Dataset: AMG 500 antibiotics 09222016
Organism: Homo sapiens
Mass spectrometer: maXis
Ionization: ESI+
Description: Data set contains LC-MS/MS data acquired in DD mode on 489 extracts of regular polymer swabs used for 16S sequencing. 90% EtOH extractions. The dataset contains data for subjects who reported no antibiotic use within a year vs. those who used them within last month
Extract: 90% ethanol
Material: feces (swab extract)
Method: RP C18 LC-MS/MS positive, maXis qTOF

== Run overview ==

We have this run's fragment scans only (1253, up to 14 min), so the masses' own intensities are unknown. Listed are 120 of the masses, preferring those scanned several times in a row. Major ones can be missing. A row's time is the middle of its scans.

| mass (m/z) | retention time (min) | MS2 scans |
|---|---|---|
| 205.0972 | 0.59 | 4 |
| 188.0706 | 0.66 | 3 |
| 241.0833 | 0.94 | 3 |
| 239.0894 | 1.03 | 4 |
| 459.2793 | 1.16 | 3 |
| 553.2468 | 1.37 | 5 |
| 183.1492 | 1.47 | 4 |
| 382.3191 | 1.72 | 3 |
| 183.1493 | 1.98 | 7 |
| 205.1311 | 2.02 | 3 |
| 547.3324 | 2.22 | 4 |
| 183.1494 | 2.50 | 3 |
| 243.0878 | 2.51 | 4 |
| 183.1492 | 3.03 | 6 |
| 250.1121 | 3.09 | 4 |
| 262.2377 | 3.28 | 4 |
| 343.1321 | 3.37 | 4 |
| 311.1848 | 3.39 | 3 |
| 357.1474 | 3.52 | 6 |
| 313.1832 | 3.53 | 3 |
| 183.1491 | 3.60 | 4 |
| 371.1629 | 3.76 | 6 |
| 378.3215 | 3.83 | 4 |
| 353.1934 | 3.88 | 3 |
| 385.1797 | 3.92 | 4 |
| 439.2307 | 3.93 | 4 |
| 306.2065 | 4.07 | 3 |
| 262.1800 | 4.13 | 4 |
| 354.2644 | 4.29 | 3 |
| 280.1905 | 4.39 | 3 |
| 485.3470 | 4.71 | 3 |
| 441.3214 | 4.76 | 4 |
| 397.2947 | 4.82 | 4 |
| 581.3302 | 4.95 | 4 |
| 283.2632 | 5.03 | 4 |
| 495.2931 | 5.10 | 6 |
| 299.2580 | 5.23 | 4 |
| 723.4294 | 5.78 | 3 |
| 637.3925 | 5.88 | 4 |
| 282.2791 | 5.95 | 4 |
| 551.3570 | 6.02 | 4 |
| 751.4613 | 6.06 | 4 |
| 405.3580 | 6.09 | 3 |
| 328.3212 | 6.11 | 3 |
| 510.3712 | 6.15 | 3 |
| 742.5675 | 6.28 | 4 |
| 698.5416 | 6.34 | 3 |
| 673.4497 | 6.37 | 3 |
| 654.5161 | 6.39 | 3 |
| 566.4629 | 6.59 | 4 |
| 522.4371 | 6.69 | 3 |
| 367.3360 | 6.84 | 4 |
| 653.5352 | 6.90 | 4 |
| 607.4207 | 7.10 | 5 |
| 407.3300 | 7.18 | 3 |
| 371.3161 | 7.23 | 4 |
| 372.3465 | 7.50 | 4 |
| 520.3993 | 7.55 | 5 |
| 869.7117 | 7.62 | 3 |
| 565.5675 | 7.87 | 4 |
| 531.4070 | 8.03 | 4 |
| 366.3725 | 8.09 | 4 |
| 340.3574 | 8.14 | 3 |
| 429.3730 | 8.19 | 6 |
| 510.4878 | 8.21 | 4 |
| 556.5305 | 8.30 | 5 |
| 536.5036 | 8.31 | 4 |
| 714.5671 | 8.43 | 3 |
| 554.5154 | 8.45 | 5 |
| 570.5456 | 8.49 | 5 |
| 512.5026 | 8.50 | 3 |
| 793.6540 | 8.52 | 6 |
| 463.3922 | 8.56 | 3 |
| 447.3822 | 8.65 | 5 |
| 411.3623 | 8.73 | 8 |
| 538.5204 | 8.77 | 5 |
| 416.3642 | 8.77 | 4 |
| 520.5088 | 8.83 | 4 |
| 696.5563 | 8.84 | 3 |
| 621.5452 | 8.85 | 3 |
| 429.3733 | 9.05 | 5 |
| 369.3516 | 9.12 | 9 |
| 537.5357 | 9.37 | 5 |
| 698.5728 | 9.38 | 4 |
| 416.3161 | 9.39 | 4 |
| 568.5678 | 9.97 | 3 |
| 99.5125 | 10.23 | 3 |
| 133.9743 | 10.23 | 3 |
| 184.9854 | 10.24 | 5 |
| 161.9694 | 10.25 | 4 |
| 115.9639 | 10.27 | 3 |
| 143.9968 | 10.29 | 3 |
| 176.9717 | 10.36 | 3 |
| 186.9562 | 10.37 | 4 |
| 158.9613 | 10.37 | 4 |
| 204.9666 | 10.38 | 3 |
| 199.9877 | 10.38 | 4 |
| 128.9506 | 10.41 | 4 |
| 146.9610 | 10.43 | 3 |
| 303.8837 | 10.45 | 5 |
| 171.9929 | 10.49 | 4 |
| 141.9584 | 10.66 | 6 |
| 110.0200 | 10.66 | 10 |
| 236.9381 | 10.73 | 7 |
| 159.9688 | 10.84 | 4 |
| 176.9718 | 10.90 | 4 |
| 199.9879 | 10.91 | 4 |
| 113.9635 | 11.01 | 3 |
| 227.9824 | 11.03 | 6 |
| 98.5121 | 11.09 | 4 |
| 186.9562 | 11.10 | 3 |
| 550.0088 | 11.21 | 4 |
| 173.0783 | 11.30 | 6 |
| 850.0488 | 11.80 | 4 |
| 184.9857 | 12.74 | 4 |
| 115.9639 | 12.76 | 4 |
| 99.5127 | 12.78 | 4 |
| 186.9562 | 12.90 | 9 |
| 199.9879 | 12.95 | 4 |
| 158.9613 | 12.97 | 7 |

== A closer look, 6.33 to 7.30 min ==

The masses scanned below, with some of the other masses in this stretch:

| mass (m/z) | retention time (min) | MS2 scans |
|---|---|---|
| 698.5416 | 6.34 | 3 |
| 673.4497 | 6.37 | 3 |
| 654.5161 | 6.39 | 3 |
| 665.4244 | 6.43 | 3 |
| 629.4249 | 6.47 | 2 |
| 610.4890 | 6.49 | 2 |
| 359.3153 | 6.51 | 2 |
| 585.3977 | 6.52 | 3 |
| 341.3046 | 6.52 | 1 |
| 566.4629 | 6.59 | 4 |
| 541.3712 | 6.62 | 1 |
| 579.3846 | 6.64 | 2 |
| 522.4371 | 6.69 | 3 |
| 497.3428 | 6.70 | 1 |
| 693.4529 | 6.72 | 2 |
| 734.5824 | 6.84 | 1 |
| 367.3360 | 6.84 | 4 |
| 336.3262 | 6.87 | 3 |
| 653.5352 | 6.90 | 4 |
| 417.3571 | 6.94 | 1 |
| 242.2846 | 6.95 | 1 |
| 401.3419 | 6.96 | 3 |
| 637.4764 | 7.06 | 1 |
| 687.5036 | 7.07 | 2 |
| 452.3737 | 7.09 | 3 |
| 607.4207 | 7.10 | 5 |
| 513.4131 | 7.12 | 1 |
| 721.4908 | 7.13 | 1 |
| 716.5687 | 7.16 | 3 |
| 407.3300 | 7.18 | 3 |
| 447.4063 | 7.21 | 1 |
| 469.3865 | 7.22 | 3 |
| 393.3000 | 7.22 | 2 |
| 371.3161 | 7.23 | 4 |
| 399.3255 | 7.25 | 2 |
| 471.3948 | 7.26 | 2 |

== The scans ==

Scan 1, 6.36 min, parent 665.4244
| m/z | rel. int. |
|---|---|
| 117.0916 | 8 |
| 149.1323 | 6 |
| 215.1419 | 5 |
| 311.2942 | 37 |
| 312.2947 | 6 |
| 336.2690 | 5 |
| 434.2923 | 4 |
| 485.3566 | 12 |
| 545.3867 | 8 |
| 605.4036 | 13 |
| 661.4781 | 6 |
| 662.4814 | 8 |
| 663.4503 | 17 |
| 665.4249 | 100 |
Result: Losses from the precursor: C2H4O2 to 605.4036. Tentative composition C37H61O10+. A better scan would help confirm this.

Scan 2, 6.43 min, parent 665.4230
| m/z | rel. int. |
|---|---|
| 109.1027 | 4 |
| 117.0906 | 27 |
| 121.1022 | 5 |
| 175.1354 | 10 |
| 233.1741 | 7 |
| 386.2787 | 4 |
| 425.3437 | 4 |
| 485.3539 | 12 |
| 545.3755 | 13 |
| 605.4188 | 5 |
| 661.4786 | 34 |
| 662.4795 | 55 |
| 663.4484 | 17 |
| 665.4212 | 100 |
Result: Tentative composition C37H61O10+. A better scan would help confirm this. Some main peaks are unassigned, so the spectrum may be mixed.

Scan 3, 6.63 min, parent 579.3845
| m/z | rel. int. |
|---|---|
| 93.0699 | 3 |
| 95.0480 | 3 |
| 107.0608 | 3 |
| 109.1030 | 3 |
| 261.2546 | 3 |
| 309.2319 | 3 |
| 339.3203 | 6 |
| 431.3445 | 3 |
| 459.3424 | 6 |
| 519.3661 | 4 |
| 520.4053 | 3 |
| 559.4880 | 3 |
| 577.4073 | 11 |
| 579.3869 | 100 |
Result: Fragments with one fitting formula: 93.0699 C7H9+.

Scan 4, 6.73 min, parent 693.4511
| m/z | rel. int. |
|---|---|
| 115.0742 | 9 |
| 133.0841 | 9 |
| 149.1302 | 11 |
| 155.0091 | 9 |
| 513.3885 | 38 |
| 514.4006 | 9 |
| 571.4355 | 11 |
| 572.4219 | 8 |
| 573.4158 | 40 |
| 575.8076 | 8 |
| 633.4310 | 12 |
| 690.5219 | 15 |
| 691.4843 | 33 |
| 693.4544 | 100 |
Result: Losses from the precursor: C2H4O2 to 633.4310, C6H12O6 to 513.3885.

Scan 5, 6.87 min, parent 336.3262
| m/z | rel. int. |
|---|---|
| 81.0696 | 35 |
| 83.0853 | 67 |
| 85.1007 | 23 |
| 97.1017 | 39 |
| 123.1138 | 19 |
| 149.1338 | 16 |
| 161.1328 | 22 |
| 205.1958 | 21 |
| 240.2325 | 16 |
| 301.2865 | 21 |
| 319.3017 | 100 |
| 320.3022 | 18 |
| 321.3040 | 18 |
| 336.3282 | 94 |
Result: Fragments with one fitting formula: 97.1017 C7H13+, 85.1007 C6H13+, 83.0853 C6H11+, 81.0696 C6H9+.

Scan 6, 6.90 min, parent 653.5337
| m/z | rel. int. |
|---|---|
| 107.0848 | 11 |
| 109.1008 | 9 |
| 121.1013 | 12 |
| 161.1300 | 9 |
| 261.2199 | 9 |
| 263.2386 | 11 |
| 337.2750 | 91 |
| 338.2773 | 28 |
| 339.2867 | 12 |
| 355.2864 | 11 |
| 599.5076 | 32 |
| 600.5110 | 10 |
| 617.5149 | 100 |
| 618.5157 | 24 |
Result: Tentative composition C39H73O7+. A better scan would help confirm this.

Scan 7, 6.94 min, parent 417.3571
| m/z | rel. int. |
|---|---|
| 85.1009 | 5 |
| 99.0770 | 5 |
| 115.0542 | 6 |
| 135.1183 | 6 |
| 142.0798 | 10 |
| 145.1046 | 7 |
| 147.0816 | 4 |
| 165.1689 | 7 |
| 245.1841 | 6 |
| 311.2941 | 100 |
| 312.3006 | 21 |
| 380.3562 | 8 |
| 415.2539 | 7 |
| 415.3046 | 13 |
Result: Fragments: 311.2941 C20H39O2+, 115.0542 C9H7+, 85.1009 C6H13+. Tentative composition C24H49O5+. Estimated probability 0.70.
Candidates for C24H48O5 [M+H]+, with the chance of each: 2-[2-(2-hydroxyethoxy)ethoxy]ethyl 16-methylheptadecanoate, CC(C)CCCCCCCCCCCCCCC(=O)OCCOCCOCCO, p=34%; 2-[2-(2-hydroxyethoxy)ethoxy]ethyl octadecanoate, CCCCCCCCCCCCCCCCCC(=O)OCCOCCOCCO, p=24%; 2-[2-(2-hydroxyethoxy)ethoxy]ethyl 2-octyldecanoate, CCCCCCCCC(CCCCCCCC)C(=O)OCCOCCOCCO, p=4%; not listed, p=38%

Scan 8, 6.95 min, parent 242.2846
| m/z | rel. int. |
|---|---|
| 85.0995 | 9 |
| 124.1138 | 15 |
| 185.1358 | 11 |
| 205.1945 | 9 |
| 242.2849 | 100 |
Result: The ion is C16H36N+.

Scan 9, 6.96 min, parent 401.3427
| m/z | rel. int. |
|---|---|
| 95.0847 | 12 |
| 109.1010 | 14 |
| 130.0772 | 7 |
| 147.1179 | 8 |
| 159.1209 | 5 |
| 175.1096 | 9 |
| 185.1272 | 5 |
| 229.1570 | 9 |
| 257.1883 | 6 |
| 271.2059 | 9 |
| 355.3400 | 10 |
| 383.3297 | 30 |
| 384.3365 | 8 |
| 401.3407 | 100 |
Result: Fragment formulas: 383.3297 C27H43O+, 229.1570 C16H21O+, 109.1010 C8H13+, 95.0847 C7H11+. The ion is C27H45O2+. Estimated probability 0.97.
Candidates for C27H44O2 [M+H]+, with the chance of each: alfacalcidol, C=C1C(=CC=C2CCCC3(C)C2CCC3C(C)CCCC(C)C)CC(O)CC1O, p=25%; Colestolone, CC(C)CCCC(C)C1CC(=O)C2=C3CCC4CC(O)CCC4(C)C3CCC21C, p=9%; 7-Dehydrocholesterol 5,6-oxide, CC(C)CCCC(C)C1CCC2C3=CC4OC45CC(O)CCC5(C)C3CCC21C, p=8%; 25-epoxycholesterol, CC(CCC1OC1(C)C)C1CCC2C3CC=C4CC(O)CCC4(C)C3CCC12C, p=7%; 7-Oxocholesterol, CC(C)CCCC(C)C1CCC2C3C(=O)C=C4CC(O)CCC4(C)C3CCC12C, p=5%; not listed, p=46%

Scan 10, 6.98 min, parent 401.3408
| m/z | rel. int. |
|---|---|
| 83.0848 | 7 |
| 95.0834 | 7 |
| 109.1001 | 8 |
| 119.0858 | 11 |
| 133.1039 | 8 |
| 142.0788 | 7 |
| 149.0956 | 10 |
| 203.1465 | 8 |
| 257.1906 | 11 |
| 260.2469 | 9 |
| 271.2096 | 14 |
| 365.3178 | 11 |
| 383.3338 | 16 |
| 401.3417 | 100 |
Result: Losses from the precursor: 2 H2O to 365.3178. Peaks explained: 365.3178 C27H41+, 257.1906 C18H25O+, 149.0956 C10H13O+, 119.0858 C9H11+, 109.1001 C8H13+, 83.0848 C6H11+. The ion is C27H45O2+.

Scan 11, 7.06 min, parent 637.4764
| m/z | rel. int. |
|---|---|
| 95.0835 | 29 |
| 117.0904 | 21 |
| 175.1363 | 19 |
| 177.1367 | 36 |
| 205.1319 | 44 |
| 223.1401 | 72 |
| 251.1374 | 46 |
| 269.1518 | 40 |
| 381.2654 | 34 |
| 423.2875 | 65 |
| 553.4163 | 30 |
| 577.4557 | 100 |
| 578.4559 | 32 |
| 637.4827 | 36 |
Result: Losses from the precursor: C2H4O2 to 577.4557.

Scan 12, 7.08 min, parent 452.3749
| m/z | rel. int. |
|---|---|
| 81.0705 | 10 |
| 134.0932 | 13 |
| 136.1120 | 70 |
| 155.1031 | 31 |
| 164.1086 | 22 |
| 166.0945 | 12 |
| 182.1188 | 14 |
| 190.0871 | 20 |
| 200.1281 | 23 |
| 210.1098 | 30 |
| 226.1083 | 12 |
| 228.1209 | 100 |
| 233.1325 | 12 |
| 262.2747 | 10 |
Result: Tentative composition C27H50NO4+. A better scan would help confirm this.

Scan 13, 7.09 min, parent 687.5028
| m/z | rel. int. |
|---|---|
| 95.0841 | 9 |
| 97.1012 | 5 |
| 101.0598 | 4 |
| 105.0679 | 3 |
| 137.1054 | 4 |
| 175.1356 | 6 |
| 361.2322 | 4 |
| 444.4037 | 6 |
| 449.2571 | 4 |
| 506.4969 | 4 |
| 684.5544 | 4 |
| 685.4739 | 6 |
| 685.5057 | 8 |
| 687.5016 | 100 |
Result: Tentative composition C36H72NaO10+. A better scan would help confirm this.

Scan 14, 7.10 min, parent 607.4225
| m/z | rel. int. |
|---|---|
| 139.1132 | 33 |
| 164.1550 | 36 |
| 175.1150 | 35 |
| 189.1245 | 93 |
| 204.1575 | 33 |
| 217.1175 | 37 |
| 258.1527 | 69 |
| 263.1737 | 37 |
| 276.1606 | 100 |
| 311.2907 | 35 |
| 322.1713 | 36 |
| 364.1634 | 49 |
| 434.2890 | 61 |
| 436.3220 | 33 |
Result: No confident match or formula.

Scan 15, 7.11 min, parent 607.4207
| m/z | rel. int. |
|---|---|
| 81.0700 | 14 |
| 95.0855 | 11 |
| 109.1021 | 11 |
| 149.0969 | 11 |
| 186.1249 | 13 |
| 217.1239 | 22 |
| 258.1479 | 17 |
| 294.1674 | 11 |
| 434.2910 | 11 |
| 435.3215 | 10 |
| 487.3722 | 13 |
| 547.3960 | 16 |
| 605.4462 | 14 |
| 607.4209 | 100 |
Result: Fragments with one fitting formula: 95.0855 C7H11+, 81.0700 C6H9+.

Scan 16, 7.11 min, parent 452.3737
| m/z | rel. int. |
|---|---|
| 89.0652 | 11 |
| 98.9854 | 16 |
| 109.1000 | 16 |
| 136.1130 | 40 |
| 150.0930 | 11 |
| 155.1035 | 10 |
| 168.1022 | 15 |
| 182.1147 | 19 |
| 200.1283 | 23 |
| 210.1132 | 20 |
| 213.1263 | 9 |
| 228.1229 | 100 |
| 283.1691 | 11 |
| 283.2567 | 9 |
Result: Peaks explained: 228.1229 C11H18NO4+, 213.1263 C15H17O+, 200.1283 C10H18NO3+, 168.1022 C9H14NO2+, 109.1000 C8H13+. Tentative composition C27H50NO4+. Estimated probability 0.57.

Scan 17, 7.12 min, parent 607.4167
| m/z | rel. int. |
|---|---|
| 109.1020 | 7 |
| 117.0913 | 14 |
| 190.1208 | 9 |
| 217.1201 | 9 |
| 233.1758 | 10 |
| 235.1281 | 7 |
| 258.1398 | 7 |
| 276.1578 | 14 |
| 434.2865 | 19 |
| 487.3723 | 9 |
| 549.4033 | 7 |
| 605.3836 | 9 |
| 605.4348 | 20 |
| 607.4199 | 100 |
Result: Fragments with one fitting formula: 117.0913 C6H13O2+.

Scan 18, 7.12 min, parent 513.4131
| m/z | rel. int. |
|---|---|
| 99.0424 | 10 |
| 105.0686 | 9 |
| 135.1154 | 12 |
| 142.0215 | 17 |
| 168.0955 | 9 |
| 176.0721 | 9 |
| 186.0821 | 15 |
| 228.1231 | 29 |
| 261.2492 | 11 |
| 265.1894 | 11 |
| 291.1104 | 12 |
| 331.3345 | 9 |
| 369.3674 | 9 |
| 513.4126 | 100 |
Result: Tentative composition C28H58NaO6+. This ion alone may not settle the call.

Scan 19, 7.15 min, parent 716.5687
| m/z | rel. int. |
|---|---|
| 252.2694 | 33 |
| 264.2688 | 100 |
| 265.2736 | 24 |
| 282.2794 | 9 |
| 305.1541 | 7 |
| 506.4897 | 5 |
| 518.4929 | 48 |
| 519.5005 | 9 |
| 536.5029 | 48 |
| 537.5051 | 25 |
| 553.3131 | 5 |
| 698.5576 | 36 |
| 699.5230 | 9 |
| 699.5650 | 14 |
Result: Fragments: 698.5576 C40H76NO8+, 536.5029 C34H66NO3+, 518.4929 C34H64NO2+, 264.2688 C18H34N+. C40H78NO9+; most likely C40H77NO9 as [M+H]+. No structure assigned. Estimated probability 0.96.

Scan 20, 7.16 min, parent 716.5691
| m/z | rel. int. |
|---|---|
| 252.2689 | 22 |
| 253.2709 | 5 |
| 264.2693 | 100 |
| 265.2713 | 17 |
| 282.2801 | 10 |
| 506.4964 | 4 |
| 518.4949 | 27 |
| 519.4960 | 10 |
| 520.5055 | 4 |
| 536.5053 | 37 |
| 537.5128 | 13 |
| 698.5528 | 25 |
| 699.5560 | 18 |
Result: Peaks explained: 698.5528 C40H76NO8+, 264.2693 C18H34N+. C40H78NO9+; most likely C40H77NO9 as [M+H]+. No structure assigned. Estimated probability 0.98.

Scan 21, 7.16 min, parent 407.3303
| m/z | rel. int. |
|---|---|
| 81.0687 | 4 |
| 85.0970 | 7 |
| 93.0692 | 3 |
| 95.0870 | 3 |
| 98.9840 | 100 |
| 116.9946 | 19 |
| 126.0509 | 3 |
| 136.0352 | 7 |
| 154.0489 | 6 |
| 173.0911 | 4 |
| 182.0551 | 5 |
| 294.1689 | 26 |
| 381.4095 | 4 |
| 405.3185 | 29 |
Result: C22H48O4P+; most likely C22H47O4P as [M+H]+. No structure assigned. Estimated probability 0.87.
Candidates for C22H47O4P [M+H]+, with the chance of each: diheptyl octyl phosphate, CCCCCCCCOP(=O)(OCCCCCCC)OCCCCCCC, p=7%; bis(9-methyldecyl) hydrogen phosphate, CC(C)CCCCCCCCOP(=O)(O)OCCCCCCCCC(C)C, p=5%; diundecyl hydrogen phosphate, CCCCCCCCCCCOP(=O)(O)OCCCCCCCCCCC, p=5%; not listed, p=83%

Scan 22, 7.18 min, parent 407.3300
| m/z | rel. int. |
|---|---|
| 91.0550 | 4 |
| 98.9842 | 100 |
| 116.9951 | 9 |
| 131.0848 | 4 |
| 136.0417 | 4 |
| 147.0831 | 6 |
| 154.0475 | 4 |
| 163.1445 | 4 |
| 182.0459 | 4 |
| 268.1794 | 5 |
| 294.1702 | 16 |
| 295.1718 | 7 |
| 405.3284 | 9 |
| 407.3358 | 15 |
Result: Fragment formulas: 131.0848 C10H11+, 98.9842 H4O4P+, 91.0550 C7H7+. C22H48O4P+; most likely C22H47O4P as [M+H]+. No structure assigned. Estimated probability 0.85.
Candidates for C22H47O4P [M+H]+, with the chance of each: diheptyl octyl phosphate, CCCCCCCCOP(=O)(OCCCCCCC)OCCCCCCC, p=7%; bis(9-methyldecyl) hydrogen phosphate, CC(C)CCCCCCCCOP(=O)(O)OCCCCCCCCC(C)C, p=5%; diundecyl hydrogen phosphate, CCCCCCCCCCCOP(=O)(O)OCCCCCCCCCCC, p=5%; not listed, p=83%

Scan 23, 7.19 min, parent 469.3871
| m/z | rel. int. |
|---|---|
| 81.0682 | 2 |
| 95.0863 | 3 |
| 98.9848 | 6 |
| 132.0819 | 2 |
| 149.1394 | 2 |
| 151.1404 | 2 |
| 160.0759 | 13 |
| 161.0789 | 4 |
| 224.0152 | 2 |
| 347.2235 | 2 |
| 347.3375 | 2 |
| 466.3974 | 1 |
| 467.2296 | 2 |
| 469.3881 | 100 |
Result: Tentative composition C26H54NaO5+. This ion alone may not settle the call.

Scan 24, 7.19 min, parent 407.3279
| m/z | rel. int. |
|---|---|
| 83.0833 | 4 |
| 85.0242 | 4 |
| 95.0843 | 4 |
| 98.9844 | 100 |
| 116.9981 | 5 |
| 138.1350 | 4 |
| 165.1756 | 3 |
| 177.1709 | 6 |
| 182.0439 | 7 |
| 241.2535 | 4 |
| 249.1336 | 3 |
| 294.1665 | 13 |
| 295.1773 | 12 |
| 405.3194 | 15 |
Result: Assigned ions: 98.9844 H4O4P+, 95.0843 C7H11+. C22H48O4P+; most likely C22H47O4P as [M+H]+. No structure assigned. Estimated probability 0.86. Class: Organic phosphoric acids and derivatives.
Candidates for C22H47O4P [M+H]+, with the chance of each: diheptyl octyl phosphate, CCCCCCCCOP(=O)(OCCCCCCC)OCCCCCCC, p=7%; bis(9-methyldecyl) hydrogen phosphate, CC(C)CCCCCCCCOP(=O)(O)OCCCCCCCCC(C)C, p=5%; diundecyl hydrogen phosphate, CCCCCCCCCCCOP(=O)(O)OCCCCCCCCCCC, p=5%; not listed, p=83%

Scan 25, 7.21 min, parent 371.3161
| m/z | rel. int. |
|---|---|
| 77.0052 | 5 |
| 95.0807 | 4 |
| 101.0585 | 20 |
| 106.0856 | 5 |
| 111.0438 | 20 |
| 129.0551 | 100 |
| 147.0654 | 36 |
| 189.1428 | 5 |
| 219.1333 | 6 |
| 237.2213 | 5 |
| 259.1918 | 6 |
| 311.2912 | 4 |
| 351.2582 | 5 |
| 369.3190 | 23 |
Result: Tentatively Di(2-ethylhexyl) adipate, CCCCC(CC)COC(=O)CCCCC(=O)OCC(CC)CCCC (C22H42O4, [M+H]+). Estimated probability 0.52. Class: Fatty Acyls. A better scan would help confirm this.
Candidates for C22H42O4 [M+H]+, with the chance of each: Di(2-ethylhexyl) adipate, CCCCC(CC)COC(=O)CCCCC(=O)OCC(CC)CCCC, p=52%; Dioctyl adipate, CCCCCCCCOC(=O)CCCCC(=O)OCCCCCCCC, p=7%; dioctan-2-yl hexanedioate, CCCCCCC(C)OC(=O)CCCCC(=O)OC(C)CCCCCC, p=3%; not listed, p=38%

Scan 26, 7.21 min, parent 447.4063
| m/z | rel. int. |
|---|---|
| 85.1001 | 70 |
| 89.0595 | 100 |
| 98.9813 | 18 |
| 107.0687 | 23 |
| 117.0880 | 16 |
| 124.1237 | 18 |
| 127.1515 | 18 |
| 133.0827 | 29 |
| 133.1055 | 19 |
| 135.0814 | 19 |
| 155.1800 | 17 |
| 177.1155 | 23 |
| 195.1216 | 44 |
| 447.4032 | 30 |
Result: Tentative composition C26H55O5+. A better scan would help confirm this.

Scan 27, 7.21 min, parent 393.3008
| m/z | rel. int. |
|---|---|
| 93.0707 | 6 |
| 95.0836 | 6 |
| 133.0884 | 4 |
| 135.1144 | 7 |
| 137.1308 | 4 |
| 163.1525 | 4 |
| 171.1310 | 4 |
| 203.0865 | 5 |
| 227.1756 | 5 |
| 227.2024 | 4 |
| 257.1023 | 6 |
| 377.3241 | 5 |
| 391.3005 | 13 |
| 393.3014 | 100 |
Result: Tentative composition C24H41O4+. A better scan would help confirm this.

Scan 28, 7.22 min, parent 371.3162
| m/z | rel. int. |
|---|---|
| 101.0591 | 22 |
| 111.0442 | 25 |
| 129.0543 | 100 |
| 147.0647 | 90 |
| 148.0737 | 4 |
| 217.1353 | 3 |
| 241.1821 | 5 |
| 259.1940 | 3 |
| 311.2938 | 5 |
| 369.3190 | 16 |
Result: C22H42O4, [M+H]+: Di(2-ethylhexyl) adipate or an isomer (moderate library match). CCCCC(CC)COC(=O)CCCCC(=O)OCC(CC)CCCC

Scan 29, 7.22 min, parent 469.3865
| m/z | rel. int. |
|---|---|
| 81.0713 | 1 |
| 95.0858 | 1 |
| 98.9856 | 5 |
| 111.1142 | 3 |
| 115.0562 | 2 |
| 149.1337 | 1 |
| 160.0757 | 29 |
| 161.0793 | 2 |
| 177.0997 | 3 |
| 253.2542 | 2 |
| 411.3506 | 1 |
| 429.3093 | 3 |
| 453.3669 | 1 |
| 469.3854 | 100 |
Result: Tentative composition C26H54NaO5+. This ion alone may not settle the call.

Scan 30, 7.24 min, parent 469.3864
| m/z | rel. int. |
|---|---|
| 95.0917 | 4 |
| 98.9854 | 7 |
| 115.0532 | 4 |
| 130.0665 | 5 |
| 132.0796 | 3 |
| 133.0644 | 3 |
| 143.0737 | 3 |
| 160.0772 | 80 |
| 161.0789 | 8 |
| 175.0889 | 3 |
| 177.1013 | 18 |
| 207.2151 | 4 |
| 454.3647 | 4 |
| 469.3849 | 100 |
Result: The ion is C26H54NaO5+. This ion alone may not settle the call.

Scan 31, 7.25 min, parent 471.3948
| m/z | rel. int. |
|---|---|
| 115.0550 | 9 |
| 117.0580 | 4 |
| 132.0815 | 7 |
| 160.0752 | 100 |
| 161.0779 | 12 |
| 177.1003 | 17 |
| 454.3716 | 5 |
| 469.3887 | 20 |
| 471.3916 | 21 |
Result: [M+H]+ of C30H50N2O2; a weak lead is N-arachinoyl-5-hydroxytryptamide, CCCCCCCCCCCCCCCCCCCC(=O)NCCc1c[nH]c2ccc(O)cc12 or something close to it. Estimated probability 0.57.

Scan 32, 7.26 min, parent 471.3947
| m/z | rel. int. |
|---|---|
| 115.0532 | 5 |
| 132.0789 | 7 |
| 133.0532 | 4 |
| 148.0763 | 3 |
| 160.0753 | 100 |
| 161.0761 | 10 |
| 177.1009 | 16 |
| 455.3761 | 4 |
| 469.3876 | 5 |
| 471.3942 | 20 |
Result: Fragments: 177.1009 C10H13N2O+, 160.0753 C10H10NO+. [M+H]+ of C30H50N2O2; a weak lead is N-arachinoyl-5-hydroxytryptamide, CCCCCCCCCCCCCCCCCCCC(=O)NCCc1c[nH]c2ccc(O)cc12 or something close to it. Estimated probability 0.57. Class: Indoles and derivatives.

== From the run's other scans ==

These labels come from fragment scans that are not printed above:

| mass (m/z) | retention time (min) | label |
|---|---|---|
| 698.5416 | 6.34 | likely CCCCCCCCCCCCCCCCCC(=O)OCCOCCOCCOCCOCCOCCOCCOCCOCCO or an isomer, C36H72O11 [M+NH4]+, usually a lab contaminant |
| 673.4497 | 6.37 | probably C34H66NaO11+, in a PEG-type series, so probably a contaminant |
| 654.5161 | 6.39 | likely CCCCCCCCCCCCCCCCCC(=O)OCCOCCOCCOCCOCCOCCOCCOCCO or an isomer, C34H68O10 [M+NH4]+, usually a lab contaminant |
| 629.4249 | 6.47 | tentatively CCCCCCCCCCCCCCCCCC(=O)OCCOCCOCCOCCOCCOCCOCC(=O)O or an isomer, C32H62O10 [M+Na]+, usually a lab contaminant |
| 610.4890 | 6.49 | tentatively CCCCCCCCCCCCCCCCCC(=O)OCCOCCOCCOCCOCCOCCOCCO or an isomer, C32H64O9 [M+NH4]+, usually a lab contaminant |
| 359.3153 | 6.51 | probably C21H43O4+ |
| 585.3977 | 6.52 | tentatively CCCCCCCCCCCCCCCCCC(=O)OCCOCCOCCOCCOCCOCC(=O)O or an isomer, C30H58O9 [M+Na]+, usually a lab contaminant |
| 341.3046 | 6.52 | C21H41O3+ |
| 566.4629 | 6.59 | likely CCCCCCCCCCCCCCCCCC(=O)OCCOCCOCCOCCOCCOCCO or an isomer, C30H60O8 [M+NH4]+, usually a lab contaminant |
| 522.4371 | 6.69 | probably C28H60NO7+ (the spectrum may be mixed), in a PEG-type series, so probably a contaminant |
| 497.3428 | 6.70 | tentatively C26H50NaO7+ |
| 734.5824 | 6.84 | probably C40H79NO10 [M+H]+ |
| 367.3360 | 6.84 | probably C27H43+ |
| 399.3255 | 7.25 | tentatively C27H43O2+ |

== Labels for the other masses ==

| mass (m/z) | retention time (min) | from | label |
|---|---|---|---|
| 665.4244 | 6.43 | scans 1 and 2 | tentatively C37H61O10+ |
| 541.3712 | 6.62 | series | probably an ethoxylated polymer, one of a series 44.026 Da apart in neutral mass |
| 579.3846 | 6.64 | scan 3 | no label |
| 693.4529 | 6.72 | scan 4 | no label |
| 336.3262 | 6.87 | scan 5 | no label |
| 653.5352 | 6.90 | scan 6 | tentatively C39H73O7+ |
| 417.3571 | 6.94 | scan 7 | tentatively C24H49O5+ |
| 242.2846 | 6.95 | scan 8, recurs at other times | probably C16H36N+ (perhaps background, or a peak's tail) |
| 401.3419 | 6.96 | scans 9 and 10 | C27H45O2+ |
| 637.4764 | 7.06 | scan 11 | no label |
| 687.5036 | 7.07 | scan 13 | tentatively C36H72NaO10+ |
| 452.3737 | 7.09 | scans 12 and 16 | tentatively C27H50NO4+ |
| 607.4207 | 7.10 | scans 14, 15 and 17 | no label |
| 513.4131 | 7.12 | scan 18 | tentatively C28H58NaO6+ |
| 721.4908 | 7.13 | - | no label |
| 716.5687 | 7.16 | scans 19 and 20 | probably C40H77NO9 [M+H]+ |
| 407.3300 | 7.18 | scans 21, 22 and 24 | probably C22H47O4P [M+H]+ |
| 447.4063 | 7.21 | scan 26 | tentatively C26H55O5+ |
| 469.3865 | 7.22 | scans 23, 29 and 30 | tentatively C26H54NaO5+ |
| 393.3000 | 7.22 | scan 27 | tentatively C24H41O4+ |
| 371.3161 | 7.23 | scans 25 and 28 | tentatively Di(2-ethylhexyl) adipate, C22H42O4 [M+H]+, usually a lab contaminant |
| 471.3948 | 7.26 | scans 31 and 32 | tentatively N-arachinoyl-5-hydroxytryptamide or an isomer, C30H50N2O2 [M+H]+ |